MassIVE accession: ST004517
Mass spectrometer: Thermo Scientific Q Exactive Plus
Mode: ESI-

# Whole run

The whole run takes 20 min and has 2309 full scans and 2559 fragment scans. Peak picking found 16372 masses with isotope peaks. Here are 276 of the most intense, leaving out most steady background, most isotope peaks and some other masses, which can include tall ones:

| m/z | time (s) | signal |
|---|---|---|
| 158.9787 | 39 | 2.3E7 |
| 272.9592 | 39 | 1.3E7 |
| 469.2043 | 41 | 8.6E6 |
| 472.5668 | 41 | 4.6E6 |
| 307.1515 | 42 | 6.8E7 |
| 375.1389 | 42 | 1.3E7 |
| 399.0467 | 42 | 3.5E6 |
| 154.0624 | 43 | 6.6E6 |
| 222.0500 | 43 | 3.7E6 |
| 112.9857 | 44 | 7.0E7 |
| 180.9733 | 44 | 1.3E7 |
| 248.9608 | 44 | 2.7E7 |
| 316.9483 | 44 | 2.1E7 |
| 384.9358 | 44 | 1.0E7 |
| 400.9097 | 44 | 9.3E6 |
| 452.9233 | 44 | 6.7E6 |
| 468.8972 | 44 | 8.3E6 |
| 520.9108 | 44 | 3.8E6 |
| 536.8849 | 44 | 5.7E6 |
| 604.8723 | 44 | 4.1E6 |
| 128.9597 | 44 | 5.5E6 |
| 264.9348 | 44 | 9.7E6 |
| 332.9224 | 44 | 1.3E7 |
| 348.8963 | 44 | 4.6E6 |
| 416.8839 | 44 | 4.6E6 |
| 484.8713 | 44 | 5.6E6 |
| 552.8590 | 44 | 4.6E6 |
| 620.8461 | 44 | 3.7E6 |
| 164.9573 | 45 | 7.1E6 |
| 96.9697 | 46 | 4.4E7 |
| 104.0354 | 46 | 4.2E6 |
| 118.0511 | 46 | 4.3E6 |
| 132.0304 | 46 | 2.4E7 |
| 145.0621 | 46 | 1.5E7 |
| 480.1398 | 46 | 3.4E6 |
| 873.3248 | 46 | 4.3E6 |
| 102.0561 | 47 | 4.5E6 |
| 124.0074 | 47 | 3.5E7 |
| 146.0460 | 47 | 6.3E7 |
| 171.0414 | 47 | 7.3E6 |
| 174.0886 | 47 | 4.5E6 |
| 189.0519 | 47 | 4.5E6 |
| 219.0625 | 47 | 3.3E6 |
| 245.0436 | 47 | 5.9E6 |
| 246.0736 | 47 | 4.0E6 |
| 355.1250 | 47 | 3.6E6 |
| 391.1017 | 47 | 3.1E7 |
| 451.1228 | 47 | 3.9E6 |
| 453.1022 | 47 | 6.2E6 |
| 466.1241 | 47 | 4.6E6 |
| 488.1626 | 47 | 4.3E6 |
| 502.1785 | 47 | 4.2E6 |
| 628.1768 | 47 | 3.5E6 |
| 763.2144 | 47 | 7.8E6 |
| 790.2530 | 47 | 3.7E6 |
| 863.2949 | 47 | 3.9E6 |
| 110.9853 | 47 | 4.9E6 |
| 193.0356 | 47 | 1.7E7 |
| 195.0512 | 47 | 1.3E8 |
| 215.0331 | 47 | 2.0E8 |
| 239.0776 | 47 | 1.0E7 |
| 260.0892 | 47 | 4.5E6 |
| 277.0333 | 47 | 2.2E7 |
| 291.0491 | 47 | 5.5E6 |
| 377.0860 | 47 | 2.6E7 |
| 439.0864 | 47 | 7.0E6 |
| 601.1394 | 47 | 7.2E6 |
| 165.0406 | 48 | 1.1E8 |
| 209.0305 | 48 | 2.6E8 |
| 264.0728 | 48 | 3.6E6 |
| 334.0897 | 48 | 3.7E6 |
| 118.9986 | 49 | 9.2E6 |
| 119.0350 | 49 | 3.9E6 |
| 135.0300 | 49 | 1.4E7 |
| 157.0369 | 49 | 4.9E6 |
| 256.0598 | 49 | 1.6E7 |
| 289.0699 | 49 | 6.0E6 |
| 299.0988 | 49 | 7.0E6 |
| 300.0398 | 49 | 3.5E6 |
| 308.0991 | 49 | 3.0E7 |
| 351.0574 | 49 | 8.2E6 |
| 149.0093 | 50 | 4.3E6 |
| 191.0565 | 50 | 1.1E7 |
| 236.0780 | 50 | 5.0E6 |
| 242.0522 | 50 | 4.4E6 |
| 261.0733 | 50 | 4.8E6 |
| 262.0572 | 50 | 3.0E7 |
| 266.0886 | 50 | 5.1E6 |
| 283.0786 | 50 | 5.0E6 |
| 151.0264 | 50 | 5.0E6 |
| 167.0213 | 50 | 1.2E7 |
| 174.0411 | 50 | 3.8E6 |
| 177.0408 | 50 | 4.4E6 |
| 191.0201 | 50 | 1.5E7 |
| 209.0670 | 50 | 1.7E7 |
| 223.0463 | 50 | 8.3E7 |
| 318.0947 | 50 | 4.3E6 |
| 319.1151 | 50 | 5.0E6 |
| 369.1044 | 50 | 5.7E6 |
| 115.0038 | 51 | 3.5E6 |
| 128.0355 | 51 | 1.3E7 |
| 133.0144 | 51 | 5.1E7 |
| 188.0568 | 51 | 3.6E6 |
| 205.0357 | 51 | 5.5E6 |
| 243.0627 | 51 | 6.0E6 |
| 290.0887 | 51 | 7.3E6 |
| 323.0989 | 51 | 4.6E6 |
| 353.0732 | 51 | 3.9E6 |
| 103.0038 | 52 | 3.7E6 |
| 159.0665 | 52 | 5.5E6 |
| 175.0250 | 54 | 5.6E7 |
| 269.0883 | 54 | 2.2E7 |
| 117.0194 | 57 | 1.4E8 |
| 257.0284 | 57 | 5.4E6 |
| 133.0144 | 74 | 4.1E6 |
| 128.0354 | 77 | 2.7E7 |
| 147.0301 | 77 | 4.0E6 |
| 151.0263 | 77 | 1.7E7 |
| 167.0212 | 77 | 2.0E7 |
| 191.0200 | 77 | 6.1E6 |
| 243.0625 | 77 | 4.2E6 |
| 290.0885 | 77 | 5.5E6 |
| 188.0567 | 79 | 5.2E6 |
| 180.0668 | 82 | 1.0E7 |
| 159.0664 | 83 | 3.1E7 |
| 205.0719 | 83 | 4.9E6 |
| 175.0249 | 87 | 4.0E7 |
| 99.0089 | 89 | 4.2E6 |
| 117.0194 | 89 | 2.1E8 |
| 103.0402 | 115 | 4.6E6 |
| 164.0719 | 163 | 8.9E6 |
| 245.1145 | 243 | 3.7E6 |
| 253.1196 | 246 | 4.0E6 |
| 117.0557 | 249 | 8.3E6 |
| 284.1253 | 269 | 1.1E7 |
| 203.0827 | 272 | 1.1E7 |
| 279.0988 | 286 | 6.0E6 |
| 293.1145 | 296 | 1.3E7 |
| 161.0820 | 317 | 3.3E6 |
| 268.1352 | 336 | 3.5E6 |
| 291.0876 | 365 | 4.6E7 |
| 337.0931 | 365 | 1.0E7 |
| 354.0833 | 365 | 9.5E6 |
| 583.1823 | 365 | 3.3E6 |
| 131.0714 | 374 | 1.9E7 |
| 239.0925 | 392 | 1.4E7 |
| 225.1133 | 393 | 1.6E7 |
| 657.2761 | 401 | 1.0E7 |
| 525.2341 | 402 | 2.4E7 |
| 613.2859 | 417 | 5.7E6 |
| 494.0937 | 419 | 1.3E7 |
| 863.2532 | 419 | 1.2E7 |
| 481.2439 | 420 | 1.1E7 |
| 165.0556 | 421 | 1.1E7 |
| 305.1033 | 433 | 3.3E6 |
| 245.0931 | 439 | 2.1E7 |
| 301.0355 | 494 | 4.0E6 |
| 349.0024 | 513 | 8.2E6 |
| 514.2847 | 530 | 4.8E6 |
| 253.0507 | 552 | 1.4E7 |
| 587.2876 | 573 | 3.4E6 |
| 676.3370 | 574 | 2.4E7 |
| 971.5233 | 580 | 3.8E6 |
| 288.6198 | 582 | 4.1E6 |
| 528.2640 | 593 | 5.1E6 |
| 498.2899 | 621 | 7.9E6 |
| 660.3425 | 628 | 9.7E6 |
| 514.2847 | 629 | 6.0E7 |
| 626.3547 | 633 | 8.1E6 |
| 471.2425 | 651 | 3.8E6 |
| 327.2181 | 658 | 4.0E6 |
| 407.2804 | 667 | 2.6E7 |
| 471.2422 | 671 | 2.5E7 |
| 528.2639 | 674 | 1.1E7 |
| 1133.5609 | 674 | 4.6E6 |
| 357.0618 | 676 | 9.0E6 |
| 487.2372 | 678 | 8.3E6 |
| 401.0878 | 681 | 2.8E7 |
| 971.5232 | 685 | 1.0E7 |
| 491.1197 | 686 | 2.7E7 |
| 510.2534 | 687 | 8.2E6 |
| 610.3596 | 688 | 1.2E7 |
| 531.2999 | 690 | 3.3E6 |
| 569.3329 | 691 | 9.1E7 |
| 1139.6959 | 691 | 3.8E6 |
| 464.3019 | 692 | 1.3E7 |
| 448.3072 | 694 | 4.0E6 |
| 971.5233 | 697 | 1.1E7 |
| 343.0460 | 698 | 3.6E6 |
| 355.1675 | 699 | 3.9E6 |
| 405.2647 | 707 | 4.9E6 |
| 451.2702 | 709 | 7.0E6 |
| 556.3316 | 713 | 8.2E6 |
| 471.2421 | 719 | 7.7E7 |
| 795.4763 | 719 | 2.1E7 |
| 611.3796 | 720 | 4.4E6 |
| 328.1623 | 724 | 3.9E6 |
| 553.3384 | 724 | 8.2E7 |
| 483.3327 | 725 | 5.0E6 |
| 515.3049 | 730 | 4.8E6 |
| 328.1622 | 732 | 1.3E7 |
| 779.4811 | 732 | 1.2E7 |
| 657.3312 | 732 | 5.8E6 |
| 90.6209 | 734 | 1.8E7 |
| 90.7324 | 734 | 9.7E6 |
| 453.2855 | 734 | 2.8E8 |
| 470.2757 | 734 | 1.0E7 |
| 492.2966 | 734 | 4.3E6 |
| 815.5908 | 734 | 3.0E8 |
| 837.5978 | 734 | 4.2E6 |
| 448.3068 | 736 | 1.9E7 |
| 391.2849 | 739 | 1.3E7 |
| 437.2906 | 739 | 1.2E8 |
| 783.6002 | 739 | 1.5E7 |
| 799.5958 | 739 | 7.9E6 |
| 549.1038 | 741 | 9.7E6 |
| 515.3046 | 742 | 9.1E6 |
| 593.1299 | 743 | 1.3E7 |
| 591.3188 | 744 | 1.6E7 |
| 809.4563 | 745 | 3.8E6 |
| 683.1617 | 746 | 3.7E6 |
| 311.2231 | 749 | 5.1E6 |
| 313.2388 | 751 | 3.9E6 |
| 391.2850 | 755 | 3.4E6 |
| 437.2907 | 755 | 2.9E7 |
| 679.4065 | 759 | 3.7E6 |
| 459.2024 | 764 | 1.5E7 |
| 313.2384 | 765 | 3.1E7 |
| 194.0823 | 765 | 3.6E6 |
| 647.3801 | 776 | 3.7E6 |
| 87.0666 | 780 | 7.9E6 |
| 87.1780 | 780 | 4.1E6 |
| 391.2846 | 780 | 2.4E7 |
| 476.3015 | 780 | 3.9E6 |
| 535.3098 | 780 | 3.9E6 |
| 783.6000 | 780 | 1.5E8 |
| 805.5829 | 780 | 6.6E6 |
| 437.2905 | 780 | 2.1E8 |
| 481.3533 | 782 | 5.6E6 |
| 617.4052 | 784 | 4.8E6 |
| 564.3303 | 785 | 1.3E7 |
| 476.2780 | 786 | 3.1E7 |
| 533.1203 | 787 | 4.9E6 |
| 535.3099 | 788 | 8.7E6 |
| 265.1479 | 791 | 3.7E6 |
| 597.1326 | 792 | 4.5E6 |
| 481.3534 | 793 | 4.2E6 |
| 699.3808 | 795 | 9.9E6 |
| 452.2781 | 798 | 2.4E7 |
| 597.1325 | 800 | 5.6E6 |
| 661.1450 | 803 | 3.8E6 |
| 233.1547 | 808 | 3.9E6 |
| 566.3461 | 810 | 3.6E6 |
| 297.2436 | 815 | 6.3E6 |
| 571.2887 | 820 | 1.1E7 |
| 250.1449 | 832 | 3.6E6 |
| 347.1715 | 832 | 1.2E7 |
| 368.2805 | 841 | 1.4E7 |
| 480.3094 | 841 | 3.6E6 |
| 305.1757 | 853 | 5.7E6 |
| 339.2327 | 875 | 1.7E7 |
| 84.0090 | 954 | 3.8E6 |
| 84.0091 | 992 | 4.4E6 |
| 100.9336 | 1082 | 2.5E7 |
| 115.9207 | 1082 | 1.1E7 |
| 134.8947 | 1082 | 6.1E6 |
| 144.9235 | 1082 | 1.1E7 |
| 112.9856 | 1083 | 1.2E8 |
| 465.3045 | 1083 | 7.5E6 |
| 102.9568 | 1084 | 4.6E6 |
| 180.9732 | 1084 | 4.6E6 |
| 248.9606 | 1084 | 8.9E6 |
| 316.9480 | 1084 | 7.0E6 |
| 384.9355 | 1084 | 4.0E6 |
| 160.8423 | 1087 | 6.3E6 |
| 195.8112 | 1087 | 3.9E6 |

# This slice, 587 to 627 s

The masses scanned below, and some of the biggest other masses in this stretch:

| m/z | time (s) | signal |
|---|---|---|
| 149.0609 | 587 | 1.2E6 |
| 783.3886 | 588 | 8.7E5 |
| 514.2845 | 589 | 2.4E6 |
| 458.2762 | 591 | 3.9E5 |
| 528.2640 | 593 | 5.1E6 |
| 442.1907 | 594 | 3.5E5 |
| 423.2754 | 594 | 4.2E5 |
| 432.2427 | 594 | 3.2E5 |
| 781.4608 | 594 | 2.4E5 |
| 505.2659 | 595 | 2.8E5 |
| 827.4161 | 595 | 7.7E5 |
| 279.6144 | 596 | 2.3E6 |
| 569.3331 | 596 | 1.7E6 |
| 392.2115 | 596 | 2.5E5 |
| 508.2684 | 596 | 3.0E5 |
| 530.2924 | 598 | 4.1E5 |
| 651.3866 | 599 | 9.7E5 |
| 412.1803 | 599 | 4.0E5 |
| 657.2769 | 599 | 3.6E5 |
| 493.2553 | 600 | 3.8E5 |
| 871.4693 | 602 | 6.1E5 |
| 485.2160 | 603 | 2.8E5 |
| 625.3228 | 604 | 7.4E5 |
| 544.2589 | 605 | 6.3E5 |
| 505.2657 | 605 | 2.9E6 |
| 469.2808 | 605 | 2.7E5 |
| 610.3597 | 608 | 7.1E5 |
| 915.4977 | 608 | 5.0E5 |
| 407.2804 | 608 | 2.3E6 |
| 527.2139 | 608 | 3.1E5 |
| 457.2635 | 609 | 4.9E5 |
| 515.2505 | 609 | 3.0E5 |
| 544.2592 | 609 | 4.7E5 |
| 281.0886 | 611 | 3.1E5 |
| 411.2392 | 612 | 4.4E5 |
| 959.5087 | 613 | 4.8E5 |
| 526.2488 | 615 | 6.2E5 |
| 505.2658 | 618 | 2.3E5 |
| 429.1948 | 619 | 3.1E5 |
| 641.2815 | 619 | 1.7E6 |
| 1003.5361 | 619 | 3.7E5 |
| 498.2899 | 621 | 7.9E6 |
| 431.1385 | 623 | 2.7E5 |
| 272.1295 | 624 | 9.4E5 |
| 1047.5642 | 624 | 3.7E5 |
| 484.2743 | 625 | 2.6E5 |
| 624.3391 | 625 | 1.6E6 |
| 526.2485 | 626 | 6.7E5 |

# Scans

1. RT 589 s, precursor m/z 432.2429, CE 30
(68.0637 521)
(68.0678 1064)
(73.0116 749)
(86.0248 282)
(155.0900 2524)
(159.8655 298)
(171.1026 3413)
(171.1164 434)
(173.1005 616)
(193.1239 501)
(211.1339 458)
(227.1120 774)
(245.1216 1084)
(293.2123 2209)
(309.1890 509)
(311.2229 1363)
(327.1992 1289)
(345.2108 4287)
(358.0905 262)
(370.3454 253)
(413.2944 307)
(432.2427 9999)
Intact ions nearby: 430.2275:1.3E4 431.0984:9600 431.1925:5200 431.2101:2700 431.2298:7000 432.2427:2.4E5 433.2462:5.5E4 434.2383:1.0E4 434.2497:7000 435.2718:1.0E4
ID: Ion formula probably C21H38NO6S-. Confidence 0.51.
Annotated peaks:
- 432.2427 C21H38NO6S- precursor
- 345.2108 C18H33O4S-
- 327.1992 C18H31O3S-
- 311.2229 C18H31O4-
- 309.1890 C18H29O2S-
- 293.2123 C18H29O3-
- 245.1216 C12H21O3S-
- 211.1339 C12H19O3-
- 193.1239 C12H17O2-
- 173.1005 C9H17OS-
- 171.1026 C9H15O3-
- 155.0900 C9H15S-
- 86.0248 C3H4NO2-
- 73.0116 C3H5S-

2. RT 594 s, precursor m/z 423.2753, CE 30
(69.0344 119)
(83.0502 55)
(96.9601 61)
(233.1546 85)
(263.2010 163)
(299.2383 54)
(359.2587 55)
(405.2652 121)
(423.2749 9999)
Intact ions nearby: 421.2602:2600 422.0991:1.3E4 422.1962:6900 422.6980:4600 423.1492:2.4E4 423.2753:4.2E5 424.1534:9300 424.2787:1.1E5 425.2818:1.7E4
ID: The ion is C24H39O6-. Confidence 1.00. Likely class: Steroids and steroid derivatives.
Annotated peaks:
- 423.2749 C24H39O6- precursor
- 405.2652 C24H37O5-
- 359.2587 C23H35O3-
- 299.2383 C21H31O-
- 263.2010 C17H27O2-
- 233.1546 C15H21O2-
- 83.0502 C5H7O-
- 69.0344 C4H5O-

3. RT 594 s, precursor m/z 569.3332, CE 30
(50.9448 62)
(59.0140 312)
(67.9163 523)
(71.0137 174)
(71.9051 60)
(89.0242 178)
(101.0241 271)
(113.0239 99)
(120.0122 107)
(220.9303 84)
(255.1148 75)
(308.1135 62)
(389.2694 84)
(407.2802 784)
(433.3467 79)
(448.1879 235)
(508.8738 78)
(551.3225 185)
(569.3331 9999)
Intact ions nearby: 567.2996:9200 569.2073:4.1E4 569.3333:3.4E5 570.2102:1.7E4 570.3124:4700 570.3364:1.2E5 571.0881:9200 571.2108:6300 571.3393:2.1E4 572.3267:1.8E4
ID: The ion is C30H49O10-. Confidence 0.93.
Annotated peaks:
- 569.3331 C30H49O10- precursor
- 551.3225 C30H47O9-
- 407.2802 C24H39O5-
- 389.2694 C24H37O4-
- 113.0239 C5H5O3-
- 101.0241 C4H5O3-
- 89.0242 C3H5O3-
- 71.0137 C3H3O2-
- 59.0140 C2H3O2-

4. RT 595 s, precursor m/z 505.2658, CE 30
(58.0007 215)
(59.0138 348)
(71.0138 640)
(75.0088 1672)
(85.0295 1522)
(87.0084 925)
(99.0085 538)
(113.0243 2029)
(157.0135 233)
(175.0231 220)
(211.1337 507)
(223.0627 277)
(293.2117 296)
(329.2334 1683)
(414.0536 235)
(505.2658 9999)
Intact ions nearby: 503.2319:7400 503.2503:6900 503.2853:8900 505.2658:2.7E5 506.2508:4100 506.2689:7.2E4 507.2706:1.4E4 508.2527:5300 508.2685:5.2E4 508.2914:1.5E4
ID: The ion is C24H41O11-. Confidence 1.00.
Annotated peaks:
- 505.2658 C24H41O11- precursor
- 329.2334 C18H33O5-
- 293.2117 C18H29O3-
- 211.1337 C12H19O3-
- 157.0135 C6H5O5-
- 113.0243 C5H5O3-
- 99.0085 C4H3O3-
- 87.0084 C3H3O3-
- 85.0295 C4H5O2-
- 75.0088 C2H3O3-
- 71.0138 C3H3O2-
- 59.0138 C2H3O2-

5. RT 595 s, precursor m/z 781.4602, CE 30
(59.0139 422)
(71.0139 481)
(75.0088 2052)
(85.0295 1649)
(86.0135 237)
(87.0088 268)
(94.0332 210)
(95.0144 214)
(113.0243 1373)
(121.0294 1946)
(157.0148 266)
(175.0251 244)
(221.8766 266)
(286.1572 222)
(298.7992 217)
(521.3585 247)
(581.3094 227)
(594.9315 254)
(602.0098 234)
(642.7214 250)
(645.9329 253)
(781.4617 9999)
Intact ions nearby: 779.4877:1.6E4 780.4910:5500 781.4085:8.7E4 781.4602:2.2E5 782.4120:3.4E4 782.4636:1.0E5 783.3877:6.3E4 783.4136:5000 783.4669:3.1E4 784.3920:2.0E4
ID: No confident match or formula.

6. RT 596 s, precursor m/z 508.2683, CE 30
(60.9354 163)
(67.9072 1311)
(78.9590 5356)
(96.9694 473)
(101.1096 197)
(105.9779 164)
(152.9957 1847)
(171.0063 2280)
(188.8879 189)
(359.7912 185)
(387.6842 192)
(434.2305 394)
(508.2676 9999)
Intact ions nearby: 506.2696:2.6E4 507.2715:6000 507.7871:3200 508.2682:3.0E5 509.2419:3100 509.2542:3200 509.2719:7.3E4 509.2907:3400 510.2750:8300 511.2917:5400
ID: Ion C23H43NO9P-, likely [M-H]- of C23H44NO9P; structure open. Confidence 0.90. Likely class: Glycerophospholipids.
Annotated peaks:
- 508.2676 C23H43NO9P- precursor
- 434.2305 C20H37NO7P-
- 171.0063 C3H8O6P-
- 152.9957 C3H6O5P-
- 96.9694 H2O4P-
- 78.9590 O3P-

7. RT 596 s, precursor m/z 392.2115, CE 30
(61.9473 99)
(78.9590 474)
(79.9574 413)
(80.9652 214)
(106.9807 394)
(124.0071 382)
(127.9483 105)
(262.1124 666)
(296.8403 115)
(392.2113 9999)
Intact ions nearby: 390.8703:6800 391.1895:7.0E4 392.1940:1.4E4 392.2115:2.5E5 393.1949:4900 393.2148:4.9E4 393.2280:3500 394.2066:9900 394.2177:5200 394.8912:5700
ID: Tentatively the lipid FA 16:1;O2 amide of taurine (C18H35NO6S, [M-H]-). Confidence 0.52.
Annotated peaks:
- 392.2113 C18H34NO6S- precursor
- 262.1124 C11H20NO4S-
- 124.0071 C2H6NO3S-
- 106.9807 C2H3O3S-
- 80.9652 HO3S-

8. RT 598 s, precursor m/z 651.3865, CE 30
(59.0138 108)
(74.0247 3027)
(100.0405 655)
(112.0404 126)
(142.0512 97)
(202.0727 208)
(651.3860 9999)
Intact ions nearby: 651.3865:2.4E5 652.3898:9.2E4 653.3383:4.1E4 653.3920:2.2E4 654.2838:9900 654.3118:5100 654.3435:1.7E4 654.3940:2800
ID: Ion C34H55N2O10-, likely [M-H]- of C34H56N2O10; structure open. Confidence 0.98. Likely class: Steroids and steroid derivatives.
Chance of each structure for C34H56N2O10 [M-H]-:
- CC(=O)NC1C(OC2CC3CC(O)CCC3(C)C3CCC4(C)C(C(C)CCC(=O)NCC(=O)O)CCC4C23)OC(CO)C(O)C1O (22%)
- CC(=O)NC1C(OC2CCC3(C)C(C2)CC(O)C2C3CCC3(C)C(C(C)CCC(=O)NCC(=O)O)CCC23)OC(CO)C(O)C1O (19%)
- CC(=O)NC1C(OC2CCC3(C)C(CCC4C3CC(O)C3(C)C(C(C)CCC(=O)NCC(=O)O)CCC43)C2)OC(CO)C(O)C1O (10%)
- other (49%)
Annotated peaks:
- 651.3860 C34H55N2O10- precursor
- 202.0727 C8H12NO5-
- 112.0404 C5H6NO2-
- 100.0405 C4H6NO2-
- 74.0247 C2H4NO2-

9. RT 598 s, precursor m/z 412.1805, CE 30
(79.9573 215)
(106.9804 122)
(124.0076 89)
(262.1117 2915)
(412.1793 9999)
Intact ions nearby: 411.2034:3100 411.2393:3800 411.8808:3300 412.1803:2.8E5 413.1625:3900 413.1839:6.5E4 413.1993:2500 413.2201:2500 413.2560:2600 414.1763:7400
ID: Ion formula probably C20H30NO6S-. Confidence 0.52.
Chance of each structure for C20H31NO6S [M-H]-:
- Cc1c(O)cc2c(c1C)OC(C)(CCCC(C)C(=O)NCCS(=O)(=O)O)CC2 (in silico) (15%)
- other (85%)
Annotated peaks:
- 412.1793 C20H30NO6S- precursor
- 262.1117 C11H20NO4S-
- 106.9804 C2H3O3S-

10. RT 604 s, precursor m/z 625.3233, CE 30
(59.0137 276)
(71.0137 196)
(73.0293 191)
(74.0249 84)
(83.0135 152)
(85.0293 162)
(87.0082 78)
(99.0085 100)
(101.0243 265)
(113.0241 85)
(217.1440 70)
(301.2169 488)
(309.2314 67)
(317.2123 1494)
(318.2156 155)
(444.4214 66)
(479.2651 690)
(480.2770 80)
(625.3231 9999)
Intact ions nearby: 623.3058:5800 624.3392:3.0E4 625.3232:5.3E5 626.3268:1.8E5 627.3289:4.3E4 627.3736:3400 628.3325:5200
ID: Ion C32H49O12-, likely [M-H]- of C32H50O12; structure open. Confidence 0.98. Likely class: Prenol lipids.
Chance of each structure for C32H50O12 [M-H]-:
- C=C1CC23CCC4C(C)(C(=O)O)CCCC4(C)C2CCC1(OC1OC(CO)C(O)C(O)C1OC1OC(C)C(O)C(O)C1O)C3 (in silico) (12%)
- other (88%)
Annotated peaks:
- 625.3231 C32H49O12- precursor
- 479.2651 C26H39O8-
- 317.2123 C20H29O3-
- 301.2169 C20H29O2-
- 217.1440 C11H21O4-
- 113.0241 C5H5O3-
- 101.0243 C4H5O3-
- 99.0085 C4H3O3-
- 87.0082 C3H3O3-
- 85.0293 C4H5O2-
- 83.0135 C4H3O2-
- 73.0293 C3H5O2-
- 71.0137 C3H3O2-
- 59.0137 C2H3O2-

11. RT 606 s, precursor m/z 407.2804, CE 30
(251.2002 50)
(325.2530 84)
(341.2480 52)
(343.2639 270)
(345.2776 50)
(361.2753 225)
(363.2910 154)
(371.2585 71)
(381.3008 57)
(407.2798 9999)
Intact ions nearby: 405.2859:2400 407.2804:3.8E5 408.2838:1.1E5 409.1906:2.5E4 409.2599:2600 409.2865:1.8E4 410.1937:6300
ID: The ion is C24H39O5-. Confidence 1.00. Likely class: Steroids and steroid derivatives.
Annotated peaks:
- 407.2798 C24H39O5- precursor
- 371.2585 C24H35O3-
- 363.2910 C23H39O3-
- 361.2753 C23H37O3-
- 343.2639 C23H35O2-
- 341.2480 C23H33O2-
- 325.2530 C23H33O-

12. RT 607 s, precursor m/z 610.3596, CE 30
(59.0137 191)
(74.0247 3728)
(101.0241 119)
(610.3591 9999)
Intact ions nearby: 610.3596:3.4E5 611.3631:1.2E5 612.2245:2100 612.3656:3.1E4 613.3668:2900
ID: Ion C32H52NO10-, likely [M-H]- of C32H53NO10; structure open. Confidence 0.98. Likely class: Steroids and steroid derivatives.
Chance of each structure for C32H53NO10 [M-H]-:
- CC(CCC(=O)NCC(=O)O)C1CCC2C3CCC4CC(OC5OC(CO)C(O)C(O)C5O)CCC4(C)C3CC(O)C12C (29%)
- CC(CCC(=O)NCC(=O)O)C1CCC2C3C(O)CC4CC(OC5OC(CO)C(O)C(O)C5O)CCC4(C)C3CCC12C (in silico) (7%)
- other (64%)
Annotated peaks:
- 610.3591 C32H52NO10- precursor
- 74.0247 C2H4NO2-
- 59.0137 C2H3O2-

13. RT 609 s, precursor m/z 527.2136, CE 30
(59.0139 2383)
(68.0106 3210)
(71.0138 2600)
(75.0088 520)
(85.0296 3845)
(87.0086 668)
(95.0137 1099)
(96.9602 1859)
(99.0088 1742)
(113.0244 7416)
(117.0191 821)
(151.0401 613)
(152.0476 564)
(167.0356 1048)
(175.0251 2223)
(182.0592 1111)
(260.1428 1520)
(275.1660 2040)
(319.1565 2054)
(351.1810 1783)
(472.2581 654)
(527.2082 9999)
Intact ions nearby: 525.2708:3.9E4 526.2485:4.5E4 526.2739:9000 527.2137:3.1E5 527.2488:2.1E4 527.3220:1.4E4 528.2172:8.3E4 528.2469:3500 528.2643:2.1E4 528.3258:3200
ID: Neutral losses: C6H8O6 to 351.1810.

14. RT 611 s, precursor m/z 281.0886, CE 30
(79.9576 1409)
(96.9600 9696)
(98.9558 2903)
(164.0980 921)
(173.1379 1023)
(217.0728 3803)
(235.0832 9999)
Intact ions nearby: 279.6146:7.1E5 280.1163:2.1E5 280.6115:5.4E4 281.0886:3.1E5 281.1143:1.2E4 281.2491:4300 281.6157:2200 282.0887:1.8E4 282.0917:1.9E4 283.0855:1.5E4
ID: Ion formula probably C10H17O9-. This scan alone may not settle the call.

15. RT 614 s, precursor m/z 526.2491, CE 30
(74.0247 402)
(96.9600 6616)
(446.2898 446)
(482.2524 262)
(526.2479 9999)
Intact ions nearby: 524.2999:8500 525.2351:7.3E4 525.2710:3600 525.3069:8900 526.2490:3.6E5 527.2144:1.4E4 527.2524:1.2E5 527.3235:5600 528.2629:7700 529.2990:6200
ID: Ion C26H40NO8S-, likely [M-H]- of C26H41NO8S; structure open. Confidence 0.98. Likely class: Steroids and steroid derivatives.
Chance of each structure for C26H41NO8S [M-H]-:
- CC(CCC(=O)NCC(=O)O)C1CCC2C3C(O)C=C4CC(OS(=O)(=O)O)CCC4(C)C3CCC12C (24%)
- other (76%)
Annotated peaks:
- 526.2479 C26H40NO8S- precursor
- 446.2898 C26H40NO5-
- 96.9600 HO4S-
- 74.0247 C2H4NO2-

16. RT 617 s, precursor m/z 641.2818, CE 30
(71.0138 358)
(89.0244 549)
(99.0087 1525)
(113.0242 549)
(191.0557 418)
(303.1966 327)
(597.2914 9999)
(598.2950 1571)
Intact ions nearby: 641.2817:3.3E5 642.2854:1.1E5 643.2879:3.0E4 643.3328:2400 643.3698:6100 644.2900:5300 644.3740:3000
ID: Ion C31H45O14-, likely [M-H]- of C31H46O14; structure open. Confidence 0.92.
Annotated peaks:
- 597.2914 C30H45O12-
- 191.0557 C7H11O6-
- 113.0242 C5H5O3-
- 99.0087 C4H3O3-
- 89.0244 C3H5O3-

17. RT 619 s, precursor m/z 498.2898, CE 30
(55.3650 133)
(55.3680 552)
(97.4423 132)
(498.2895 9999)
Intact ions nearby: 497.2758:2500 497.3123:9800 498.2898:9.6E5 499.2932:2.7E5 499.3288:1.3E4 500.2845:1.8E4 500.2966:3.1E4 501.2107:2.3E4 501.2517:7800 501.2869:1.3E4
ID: Ion formula probably C26H44NO6S-. This scan alone may not settle the call.

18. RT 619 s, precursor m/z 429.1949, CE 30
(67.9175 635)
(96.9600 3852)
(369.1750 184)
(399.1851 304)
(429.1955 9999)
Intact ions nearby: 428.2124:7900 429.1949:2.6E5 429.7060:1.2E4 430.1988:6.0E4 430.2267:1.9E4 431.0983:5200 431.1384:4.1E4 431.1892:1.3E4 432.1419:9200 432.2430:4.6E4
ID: Ion C21H33O7S-, likely [M-H]- of C21H34O7S; structure open. Confidence 0.91. Likely class: Steroids and steroid derivatives.
Chance of each structure for C21H34O7S [M-H]-:
- CC12CCC(OS(=O)(=O)O)CC1CCC1C2CCC2(C)C1CCC2(O)C(=O)CO (27%)
- ptilosteroid C, C=CC1CC(O)C2C3CCC4C(O)C(O)C(OS(=O)(=O)O)CC4(C)C3CCC12C (7%)
- Ptilosteroid B, C=CC1C(O)CC2C3CCC4C(O)C(O)C(OS(=O)(=O)O)CC4(C)C3CCC12C (4%)
- other (62%)
Annotated peaks:
- 429.1955 C21H33O7S- precursor
- 399.1851 C20H31O6S-
- 369.1750 C19H29O5S-
- 96.9600 HO4S-

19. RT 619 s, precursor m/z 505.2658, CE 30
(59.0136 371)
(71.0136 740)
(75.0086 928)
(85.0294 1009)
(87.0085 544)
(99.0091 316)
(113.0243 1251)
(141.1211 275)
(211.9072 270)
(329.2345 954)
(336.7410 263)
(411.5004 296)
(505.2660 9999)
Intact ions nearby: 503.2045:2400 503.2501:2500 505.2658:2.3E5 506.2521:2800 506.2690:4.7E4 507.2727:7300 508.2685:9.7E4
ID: Ion C24H41O11-, likely [M-H]- of C24H42O11; structure open. Confidence 0.94.
Annotated peaks:
- 505.2660 C24H41O11- precursor
- 113.0243 C5H5O3-
- 99.0091 C4H3O3-
- 87.0085 C3H3O3-
- 85.0294 C4H5O2-
- 75.0086 C2H3O3-
- 71.0136 C3H3O2-
- 59.0136 C2H3O2-

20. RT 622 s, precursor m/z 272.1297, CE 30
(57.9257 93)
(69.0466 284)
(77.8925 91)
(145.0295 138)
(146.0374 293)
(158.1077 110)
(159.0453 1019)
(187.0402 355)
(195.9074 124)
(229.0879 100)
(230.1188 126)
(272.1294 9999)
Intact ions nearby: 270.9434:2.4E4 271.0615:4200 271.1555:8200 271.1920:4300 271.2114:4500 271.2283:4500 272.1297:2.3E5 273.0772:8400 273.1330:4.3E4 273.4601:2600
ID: Ion C16H18NO3-, likely [M-H]- of C16H19NO3; structure open. Confidence 0.95.
Chance of each structure for C16H19NO3 [M-H]-:
- O=C(C=CC=Cc1ccc(O)c(O)c1)N1CCCCC1 (24%)
- other (76%)
Annotated peaks:
- 272.1294 C16H18NO3- precursor
- 230.1188 C14H16NO2-
- 187.0402 C11H7O3-
- 159.0453 C10H7O2-
- 146.0374 C9H6O2-•
- 145.0295 C9H5O2-

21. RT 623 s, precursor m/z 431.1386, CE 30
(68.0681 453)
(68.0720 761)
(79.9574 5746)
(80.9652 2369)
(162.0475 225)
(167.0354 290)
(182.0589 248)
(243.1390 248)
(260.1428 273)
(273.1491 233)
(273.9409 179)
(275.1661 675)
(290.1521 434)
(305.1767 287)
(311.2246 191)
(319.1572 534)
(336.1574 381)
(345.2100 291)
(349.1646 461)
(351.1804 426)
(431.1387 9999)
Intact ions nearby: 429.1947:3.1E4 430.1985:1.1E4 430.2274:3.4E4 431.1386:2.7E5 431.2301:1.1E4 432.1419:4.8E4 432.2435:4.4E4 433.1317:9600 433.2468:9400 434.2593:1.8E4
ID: Ion formula probably C19H27O9S-. Confidence 0.51.
Annotated peaks:
- 431.1387 C19H27O9S- precursor
- 351.1804 C19H27O6-
- 349.1646 C19H25O6-
- 275.1661 C17H23O3-
- 273.1491 C17H21O3-
- 243.1390 C16H19O2-
- 167.0354 C8H7O4-
- 80.9652 HO3S-

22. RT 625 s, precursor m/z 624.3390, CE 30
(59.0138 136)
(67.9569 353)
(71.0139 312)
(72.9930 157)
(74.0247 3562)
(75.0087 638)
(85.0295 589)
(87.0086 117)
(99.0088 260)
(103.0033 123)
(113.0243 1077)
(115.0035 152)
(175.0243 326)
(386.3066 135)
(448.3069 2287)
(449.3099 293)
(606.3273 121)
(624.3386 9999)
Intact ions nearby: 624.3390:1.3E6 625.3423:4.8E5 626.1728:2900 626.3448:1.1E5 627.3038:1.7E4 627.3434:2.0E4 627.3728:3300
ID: Ion C32H50NO11-, likely [M-H]- of C32H51NO11; structure open. Confidence 0.98. Likely class: Steroids and steroid derivatives.
Chance of each structure for C32H51NO11 [M-H]-:
- Glycochenodeoxycholic acid 3-glucuronide, CC(CCC(=O)NCC(=O)O)C1CCC2C3C(O)CC4CC(OC5OC(C(=O)O)C(O)C(O)C5O)CCC4(C)C3CCC12C (18%)
- CC(CCC(=O)NCC(=O)O)C1CCC2C3CCC4CC(OC5OC(C(=O)O)C(O)C(O)C5O)CCC4(C)C3CC(O)C12C (in silico) (4%)
- other (78%)
Annotated peaks:
- 624.3386 C32H50NO11- precursor
- 448.3069 C26H42NO5-
- 175.0243 C6H7O6-
- 115.0035 C4H3O4-
- 113.0243 C5H5O3-
- 99.0088 C4H3O3-
- 85.0295 C4H5O2-
- 75.0087 C2H3O3-
- 74.0247 C2H4NO2-
- 72.9930 C2HO3-
- 71.0139 C3H3O2-

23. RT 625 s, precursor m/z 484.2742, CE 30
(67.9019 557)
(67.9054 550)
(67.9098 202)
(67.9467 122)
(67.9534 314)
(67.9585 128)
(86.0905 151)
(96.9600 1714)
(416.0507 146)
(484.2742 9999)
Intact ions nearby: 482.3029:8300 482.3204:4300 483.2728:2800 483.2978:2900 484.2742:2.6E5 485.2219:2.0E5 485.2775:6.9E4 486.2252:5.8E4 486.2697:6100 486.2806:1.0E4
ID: Ion C25H42NO6S-, likely [M-H]- of C25H43NO6S; structure open. Confidence 0.89. Likely class: Steroids and steroid derivatives. This scan alone may not settle the call.
Annotated peaks:
- 484.2742 C25H42NO6S- precursor
- 96.9600 HO4S-

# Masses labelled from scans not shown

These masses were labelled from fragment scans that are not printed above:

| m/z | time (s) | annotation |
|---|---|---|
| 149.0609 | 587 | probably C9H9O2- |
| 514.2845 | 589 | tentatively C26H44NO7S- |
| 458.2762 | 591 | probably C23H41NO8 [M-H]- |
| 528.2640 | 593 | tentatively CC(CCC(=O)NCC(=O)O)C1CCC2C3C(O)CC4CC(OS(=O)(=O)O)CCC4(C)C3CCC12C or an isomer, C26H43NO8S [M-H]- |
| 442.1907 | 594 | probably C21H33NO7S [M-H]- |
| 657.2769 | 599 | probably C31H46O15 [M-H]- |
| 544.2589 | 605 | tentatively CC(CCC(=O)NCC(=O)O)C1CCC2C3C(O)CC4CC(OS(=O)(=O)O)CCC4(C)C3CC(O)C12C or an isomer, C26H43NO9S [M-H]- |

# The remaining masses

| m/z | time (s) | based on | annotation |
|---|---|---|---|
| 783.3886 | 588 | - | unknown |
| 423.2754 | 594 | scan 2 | C24H39O6- |
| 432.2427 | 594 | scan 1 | tentatively C21H38NO6S- |
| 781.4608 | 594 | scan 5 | unknown |
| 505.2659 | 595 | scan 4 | C24H41O11- |
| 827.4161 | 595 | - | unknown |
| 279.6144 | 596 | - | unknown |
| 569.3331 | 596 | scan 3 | C30H49O10- |
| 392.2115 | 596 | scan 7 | tentatively FA 16:1;O2 amide of taurine, C18H35NO6S [M-H]- |
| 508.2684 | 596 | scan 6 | probably C23H44NO9P [M-H]- |
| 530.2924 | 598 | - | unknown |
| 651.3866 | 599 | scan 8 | probably C34H56N2O10 [M-H]- |
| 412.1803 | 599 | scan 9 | tentatively C20H30NO6S- |
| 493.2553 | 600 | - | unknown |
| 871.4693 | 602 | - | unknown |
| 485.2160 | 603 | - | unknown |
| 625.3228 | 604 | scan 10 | probably C32H50O12 [M-H]- |
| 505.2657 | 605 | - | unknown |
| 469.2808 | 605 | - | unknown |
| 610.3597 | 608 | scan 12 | probably C32H53NO10 [M-H]- |
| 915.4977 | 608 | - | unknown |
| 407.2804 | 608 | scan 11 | C24H39O5- |
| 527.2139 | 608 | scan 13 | unknown |
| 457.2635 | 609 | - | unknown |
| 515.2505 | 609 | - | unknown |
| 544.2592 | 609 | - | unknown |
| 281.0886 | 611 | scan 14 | tentatively C10H17O9- |
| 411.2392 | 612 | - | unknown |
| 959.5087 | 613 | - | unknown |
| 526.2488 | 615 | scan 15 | probably C26H41NO8S [M-H]- |
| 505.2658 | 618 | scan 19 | probably C24H42O11 [M-H]- |
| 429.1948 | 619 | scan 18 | probably C21H34O7S [M-H]- |
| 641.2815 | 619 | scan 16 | probably C31H46O14 [M-H]- |
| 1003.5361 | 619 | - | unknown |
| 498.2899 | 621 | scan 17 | tentatively C26H44NO6S- |
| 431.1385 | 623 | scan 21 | tentatively C19H27O9S- |
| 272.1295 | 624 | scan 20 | probably C16H19NO3 [M-H]- |
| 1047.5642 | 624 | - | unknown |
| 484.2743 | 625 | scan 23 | probably C25H43NO6S [M-H]- |
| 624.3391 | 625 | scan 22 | probably C32H51NO11 [M-H]- |
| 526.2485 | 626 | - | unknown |